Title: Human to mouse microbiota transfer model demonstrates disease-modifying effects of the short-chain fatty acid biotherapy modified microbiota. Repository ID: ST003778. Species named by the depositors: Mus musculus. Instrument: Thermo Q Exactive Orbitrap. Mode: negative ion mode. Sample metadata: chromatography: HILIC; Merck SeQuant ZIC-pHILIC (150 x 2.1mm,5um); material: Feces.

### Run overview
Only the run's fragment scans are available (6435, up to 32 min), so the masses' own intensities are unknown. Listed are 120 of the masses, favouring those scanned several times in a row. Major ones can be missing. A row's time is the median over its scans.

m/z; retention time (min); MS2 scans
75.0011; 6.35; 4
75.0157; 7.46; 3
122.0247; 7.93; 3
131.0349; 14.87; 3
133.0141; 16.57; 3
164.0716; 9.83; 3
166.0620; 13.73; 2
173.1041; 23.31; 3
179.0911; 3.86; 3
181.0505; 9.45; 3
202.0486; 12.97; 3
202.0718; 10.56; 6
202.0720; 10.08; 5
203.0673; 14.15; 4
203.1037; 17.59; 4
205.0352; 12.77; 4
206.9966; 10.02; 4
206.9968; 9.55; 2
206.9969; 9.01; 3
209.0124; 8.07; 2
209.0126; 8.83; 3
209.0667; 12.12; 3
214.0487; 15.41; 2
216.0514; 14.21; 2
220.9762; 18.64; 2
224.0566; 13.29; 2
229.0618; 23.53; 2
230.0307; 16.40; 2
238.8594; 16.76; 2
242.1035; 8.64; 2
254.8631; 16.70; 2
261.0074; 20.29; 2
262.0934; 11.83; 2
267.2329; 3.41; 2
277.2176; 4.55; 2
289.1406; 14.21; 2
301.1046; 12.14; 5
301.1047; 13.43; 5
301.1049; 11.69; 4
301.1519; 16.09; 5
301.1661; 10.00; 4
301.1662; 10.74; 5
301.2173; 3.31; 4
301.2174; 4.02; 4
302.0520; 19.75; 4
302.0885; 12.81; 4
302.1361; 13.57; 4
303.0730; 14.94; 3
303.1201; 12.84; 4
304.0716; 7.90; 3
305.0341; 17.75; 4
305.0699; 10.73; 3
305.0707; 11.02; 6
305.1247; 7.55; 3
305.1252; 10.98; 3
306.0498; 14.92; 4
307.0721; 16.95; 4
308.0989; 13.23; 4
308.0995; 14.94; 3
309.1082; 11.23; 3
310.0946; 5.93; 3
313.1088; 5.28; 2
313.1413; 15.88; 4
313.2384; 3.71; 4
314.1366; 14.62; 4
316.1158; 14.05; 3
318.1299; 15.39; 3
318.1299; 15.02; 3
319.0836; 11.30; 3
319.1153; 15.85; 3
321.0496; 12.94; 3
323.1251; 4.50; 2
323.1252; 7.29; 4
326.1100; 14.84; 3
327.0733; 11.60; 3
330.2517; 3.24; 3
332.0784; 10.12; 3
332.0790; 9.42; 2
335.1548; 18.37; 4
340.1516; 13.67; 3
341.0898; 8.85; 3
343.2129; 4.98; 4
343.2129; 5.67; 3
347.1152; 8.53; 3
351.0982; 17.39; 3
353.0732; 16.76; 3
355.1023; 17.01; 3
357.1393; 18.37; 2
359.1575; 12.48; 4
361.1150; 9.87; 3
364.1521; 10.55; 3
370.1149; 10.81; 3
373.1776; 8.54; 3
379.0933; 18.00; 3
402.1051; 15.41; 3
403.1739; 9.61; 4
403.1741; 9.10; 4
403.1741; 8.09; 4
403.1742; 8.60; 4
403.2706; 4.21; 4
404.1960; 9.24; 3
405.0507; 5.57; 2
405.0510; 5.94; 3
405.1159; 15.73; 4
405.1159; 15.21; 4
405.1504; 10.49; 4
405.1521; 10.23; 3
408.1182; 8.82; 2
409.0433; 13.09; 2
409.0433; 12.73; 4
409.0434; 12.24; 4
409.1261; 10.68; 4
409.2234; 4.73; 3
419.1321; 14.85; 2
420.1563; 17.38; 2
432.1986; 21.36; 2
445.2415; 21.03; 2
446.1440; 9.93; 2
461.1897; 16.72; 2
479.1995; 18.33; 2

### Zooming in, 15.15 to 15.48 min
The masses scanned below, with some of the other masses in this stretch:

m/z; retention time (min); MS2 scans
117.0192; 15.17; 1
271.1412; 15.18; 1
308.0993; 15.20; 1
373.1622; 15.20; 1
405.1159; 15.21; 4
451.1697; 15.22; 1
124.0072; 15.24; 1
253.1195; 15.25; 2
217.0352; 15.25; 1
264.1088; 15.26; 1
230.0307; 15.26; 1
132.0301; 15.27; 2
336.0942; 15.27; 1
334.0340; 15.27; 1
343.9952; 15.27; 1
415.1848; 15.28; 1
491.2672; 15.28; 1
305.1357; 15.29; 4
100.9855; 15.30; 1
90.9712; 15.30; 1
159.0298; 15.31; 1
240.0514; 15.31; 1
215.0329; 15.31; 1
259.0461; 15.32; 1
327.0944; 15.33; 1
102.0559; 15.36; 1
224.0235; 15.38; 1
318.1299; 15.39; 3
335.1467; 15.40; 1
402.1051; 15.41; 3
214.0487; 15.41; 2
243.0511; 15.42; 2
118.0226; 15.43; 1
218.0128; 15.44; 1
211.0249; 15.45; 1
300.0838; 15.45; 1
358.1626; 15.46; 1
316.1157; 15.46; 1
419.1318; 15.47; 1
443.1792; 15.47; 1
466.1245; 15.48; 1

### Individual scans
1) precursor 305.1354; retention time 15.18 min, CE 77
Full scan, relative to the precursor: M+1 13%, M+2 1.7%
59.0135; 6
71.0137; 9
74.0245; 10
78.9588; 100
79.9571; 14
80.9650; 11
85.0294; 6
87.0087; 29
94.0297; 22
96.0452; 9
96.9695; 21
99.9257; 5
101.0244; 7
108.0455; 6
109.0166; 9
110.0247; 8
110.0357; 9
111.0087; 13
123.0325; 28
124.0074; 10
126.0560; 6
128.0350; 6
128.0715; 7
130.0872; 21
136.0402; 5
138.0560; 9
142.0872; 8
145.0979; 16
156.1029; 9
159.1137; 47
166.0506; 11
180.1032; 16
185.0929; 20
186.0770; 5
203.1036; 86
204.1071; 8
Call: By mass alone: 159.1137 C7H15N2O2-, 145.0979 C6H13N2O2-, 130.0872 C6H12NO2-, 94.0297 C5H4NO-, 87.0087 C3H3O3-. Formula: undetermined. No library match.

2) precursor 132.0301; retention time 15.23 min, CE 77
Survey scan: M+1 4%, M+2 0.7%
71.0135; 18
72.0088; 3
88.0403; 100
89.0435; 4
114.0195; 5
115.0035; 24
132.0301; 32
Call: Ion formula C4H6NO4-; adduct and structure open. Estimated probability 1.00. Likely class: Carboxylic acids and derivatives.

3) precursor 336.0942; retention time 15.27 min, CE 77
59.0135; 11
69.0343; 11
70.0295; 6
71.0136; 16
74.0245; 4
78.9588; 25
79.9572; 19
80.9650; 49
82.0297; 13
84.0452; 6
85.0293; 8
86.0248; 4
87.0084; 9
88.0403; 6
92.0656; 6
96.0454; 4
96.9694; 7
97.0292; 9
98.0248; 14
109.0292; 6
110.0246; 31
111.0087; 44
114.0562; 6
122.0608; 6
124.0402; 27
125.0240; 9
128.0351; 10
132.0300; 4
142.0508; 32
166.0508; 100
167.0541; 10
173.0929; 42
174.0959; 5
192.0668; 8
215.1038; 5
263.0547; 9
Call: By mass alone: 173.0929 C7H13N2O3-, 142.0508 C6H8NO3-, 124.0402 C6H6NO2-, 111.0087 C5H3O3-, 110.0246 C5H4NO2-. Ranked ion formulas (unconfirmed): C13H22NO5S2- 0.22. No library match.

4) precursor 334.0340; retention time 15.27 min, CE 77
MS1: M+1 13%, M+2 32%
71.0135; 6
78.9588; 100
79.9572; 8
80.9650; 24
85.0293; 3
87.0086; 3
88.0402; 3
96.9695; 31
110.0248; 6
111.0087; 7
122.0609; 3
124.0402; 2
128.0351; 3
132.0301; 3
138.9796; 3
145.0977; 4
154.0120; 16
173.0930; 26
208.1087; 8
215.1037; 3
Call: [M-H]- of C11H14NO9P; best candidate, uncertain: nicotinate mononucleotide, O=C([O-])c1ccc[n+](C2OC(COP(=O)(O)O)C(O)C2O)c1. Estimated probability 0.61.
Possible structures for C11H14NO9P [M-H]- (probability):
- 61% nicotinate mononucleotide, O=C([O-])c1ccc[n+](C2OC(COP(=O)(O)O)C(O)C2O)c1
- 39% something else

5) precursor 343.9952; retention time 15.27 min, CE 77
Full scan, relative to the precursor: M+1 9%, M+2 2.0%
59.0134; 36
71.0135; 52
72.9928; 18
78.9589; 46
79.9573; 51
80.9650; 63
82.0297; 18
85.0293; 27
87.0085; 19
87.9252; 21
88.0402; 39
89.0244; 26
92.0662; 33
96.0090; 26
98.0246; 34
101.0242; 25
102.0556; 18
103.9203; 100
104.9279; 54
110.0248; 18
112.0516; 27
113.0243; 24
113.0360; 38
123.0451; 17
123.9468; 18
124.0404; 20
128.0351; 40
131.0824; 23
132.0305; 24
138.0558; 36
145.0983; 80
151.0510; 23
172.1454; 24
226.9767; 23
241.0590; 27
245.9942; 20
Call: By mass alone: 128.0351 C5H6NO3-, 113.0360 C4H5N2O2-, 88.0402 C3H6NO2-, 71.0135 C3H3O2-, 59.0134 C2H3O2-. Formula: undetermined. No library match.

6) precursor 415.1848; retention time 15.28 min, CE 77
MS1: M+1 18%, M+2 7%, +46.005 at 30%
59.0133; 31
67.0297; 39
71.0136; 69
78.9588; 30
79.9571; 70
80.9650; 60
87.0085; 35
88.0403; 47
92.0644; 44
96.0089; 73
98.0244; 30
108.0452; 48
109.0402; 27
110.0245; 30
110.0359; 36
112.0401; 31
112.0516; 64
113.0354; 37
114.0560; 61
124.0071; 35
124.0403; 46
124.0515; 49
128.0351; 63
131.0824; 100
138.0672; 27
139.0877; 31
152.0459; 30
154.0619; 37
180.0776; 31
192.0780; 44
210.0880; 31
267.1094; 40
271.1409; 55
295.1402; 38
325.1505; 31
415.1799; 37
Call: By mass alone: 131.0824 C5H11N2O2-, 128.0351 C5H6NO3-, 112.0516 C4H6N3O-, 96.0089 C4H2NO2-, 71.0136 C3H3O2-. Formula: undetermined. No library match.

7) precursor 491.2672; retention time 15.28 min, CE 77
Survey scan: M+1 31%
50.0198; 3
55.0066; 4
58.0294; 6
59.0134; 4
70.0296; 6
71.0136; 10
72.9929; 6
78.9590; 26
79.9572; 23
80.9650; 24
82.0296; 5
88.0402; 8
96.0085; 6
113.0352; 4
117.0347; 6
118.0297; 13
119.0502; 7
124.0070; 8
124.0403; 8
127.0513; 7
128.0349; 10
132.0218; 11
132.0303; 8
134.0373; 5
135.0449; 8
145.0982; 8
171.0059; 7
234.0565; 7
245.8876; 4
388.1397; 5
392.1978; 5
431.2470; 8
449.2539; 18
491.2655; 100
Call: Losses from the precursor: C2H4O2 to 431.2470. By mass alone: 145.0982 C6H13N2O2-, 128.0349 C5H6NO3-, 124.0403 C6H6NO2-, 88.0402 C3H6NO2-, 71.0136 C3H3O2-. Formula: undetermined. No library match.

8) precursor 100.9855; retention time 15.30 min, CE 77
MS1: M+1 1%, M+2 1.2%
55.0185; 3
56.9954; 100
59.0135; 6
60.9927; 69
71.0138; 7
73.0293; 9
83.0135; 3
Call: Losses from the precursor: CO2 to 56.9954. Formula: undetermined. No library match.

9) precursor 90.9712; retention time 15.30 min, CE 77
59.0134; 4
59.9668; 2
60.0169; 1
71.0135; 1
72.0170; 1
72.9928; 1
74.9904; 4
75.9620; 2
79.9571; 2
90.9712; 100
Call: Formula: undetermined. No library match.

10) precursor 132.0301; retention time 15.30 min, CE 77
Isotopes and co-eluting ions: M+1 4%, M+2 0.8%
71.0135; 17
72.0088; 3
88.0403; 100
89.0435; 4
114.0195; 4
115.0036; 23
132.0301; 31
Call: Ion formula C4H6NO4-; adduct and structure open. Estimated probability 1.00. Likely class: Carboxylic acids and derivatives.

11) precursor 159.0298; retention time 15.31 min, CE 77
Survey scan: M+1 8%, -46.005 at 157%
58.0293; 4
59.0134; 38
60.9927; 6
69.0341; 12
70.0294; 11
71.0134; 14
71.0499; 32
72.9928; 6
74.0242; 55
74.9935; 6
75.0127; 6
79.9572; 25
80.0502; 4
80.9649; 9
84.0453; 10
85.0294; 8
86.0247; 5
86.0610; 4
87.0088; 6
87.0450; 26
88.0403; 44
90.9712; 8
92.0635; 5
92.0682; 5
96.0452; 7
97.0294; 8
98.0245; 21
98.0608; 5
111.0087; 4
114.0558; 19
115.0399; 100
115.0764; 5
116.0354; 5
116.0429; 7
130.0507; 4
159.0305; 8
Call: Ion formula C6H7O5-; adduct and structure open. Estimated probability 0.99.

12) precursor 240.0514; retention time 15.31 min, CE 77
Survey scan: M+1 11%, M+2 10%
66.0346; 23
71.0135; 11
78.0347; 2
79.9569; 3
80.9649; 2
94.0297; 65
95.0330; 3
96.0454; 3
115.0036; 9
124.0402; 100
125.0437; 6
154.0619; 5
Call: Ion C10H10NO6-, likely [M-H]- of C10H11NO6; structure open. Estimated probability 0.98. Likely class: Carboxylic acids and derivatives.
Possible structures for C10H11NO6 [M-H]- (probability):
- 16% O=Cc1ccc(CO)n1C(CC(=O)O)C(=O)O (in silico)
- 3% O=C(O)CC(C(=O)O)n1cccc1C(=O)CO (in silico)
- 81% something else

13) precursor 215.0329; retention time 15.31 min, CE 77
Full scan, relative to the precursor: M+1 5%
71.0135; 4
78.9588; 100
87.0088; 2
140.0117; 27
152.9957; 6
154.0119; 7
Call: Ion C5H12O7P-, likely [M-H]- of C5H13O7P; structure open. Estimated probability 0.92.

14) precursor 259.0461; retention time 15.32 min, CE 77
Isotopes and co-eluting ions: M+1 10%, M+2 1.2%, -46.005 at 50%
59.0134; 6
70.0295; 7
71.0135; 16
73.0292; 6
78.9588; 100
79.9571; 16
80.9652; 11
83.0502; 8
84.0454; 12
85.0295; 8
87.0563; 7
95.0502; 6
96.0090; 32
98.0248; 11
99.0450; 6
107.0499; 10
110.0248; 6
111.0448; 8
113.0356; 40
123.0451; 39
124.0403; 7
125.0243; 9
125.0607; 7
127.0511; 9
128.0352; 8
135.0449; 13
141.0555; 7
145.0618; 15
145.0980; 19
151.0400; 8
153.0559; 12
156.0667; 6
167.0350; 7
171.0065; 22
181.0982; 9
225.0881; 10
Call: By mass alone: 153.0559 C8H9O3-, 123.0451 C7H7O2-, 113.0356 C4H5N2O2-, 96.0090 C4H2NO2-, 71.0135 C3H3O2-. Formula: undetermined. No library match.

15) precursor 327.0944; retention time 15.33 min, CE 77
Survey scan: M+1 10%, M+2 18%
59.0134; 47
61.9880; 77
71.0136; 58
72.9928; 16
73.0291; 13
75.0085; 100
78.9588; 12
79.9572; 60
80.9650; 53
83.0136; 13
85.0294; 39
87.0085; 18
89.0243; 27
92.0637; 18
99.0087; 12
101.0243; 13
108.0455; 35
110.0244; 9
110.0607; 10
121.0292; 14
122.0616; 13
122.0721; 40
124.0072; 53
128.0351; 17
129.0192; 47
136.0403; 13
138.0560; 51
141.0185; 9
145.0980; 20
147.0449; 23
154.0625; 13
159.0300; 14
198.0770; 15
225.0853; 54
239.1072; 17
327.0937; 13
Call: By mass alone: 138.0560 C7H8NO2-, 129.0192 C5H5O4-, 75.0085 C2H3O3-, 71.0136 C3H3O2-, 59.0134 C2H3O2-. Formula: undetermined. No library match.

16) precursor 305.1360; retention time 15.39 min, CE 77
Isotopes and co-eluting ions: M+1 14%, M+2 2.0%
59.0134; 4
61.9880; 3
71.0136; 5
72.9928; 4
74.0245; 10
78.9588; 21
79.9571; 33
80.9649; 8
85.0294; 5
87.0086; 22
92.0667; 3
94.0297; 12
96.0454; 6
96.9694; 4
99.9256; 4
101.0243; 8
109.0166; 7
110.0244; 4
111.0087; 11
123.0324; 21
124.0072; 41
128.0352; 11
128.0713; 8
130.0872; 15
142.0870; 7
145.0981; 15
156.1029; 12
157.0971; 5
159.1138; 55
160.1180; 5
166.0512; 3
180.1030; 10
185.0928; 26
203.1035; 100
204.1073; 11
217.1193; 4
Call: By mass alone: 159.1138 C7H15N2O2-, 156.1029 C8H14NO2-, 145.0981 C6H13N2O2-, 130.0872 C6H12NO2-, 87.0086 C3H3O3-. Formula: undetermined. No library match.

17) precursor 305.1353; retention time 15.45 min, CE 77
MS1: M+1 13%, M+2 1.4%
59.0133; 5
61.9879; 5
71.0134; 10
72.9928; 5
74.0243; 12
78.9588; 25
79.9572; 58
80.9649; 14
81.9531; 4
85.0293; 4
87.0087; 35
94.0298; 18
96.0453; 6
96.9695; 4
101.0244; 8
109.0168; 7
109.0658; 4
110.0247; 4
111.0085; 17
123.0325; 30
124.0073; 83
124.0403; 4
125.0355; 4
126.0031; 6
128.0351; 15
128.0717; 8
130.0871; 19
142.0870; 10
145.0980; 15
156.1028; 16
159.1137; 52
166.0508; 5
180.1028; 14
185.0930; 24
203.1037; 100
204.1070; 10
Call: By mass alone: 159.1137 C7H15N2O2-, 130.0871 C6H12NO2-, 111.0085 C5H3O3-, 94.0298 C5H4NO-, 87.0087 C3H3O3-. Formula: undetermined. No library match.

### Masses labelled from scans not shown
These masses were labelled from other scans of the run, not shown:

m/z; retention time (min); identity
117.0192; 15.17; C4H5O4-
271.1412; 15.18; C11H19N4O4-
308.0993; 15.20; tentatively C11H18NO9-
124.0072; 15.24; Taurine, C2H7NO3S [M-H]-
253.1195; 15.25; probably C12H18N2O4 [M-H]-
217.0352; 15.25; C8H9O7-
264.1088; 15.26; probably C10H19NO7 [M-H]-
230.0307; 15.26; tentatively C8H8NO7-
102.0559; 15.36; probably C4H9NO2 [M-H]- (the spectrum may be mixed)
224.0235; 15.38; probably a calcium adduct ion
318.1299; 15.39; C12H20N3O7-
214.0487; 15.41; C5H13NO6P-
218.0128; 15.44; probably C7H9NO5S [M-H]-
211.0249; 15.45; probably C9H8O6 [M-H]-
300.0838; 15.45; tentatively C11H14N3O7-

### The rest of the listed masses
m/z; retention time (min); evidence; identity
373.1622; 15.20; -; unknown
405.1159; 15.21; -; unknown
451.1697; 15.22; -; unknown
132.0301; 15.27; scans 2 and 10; C4H6NO4-
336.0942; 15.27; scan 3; unknown
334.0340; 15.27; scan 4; tentatively nicotinate mononucleotide, C11H14NO9P [M-H]-
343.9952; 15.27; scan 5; unknown
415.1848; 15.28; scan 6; unknown
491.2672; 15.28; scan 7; unknown
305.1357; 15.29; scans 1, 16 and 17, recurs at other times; unknown (perhaps background, or a peak's tail)
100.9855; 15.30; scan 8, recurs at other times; unknown (perhaps background, or a peak's tail)
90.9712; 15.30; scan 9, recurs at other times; unknown (perhaps background, or a peak's tail)
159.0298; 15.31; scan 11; C6H7O5-
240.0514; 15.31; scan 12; probably C10H11NO6 [M-H]-
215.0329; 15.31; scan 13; probably C5H13O7P [M-H]-
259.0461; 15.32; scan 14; unknown
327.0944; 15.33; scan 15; unknown
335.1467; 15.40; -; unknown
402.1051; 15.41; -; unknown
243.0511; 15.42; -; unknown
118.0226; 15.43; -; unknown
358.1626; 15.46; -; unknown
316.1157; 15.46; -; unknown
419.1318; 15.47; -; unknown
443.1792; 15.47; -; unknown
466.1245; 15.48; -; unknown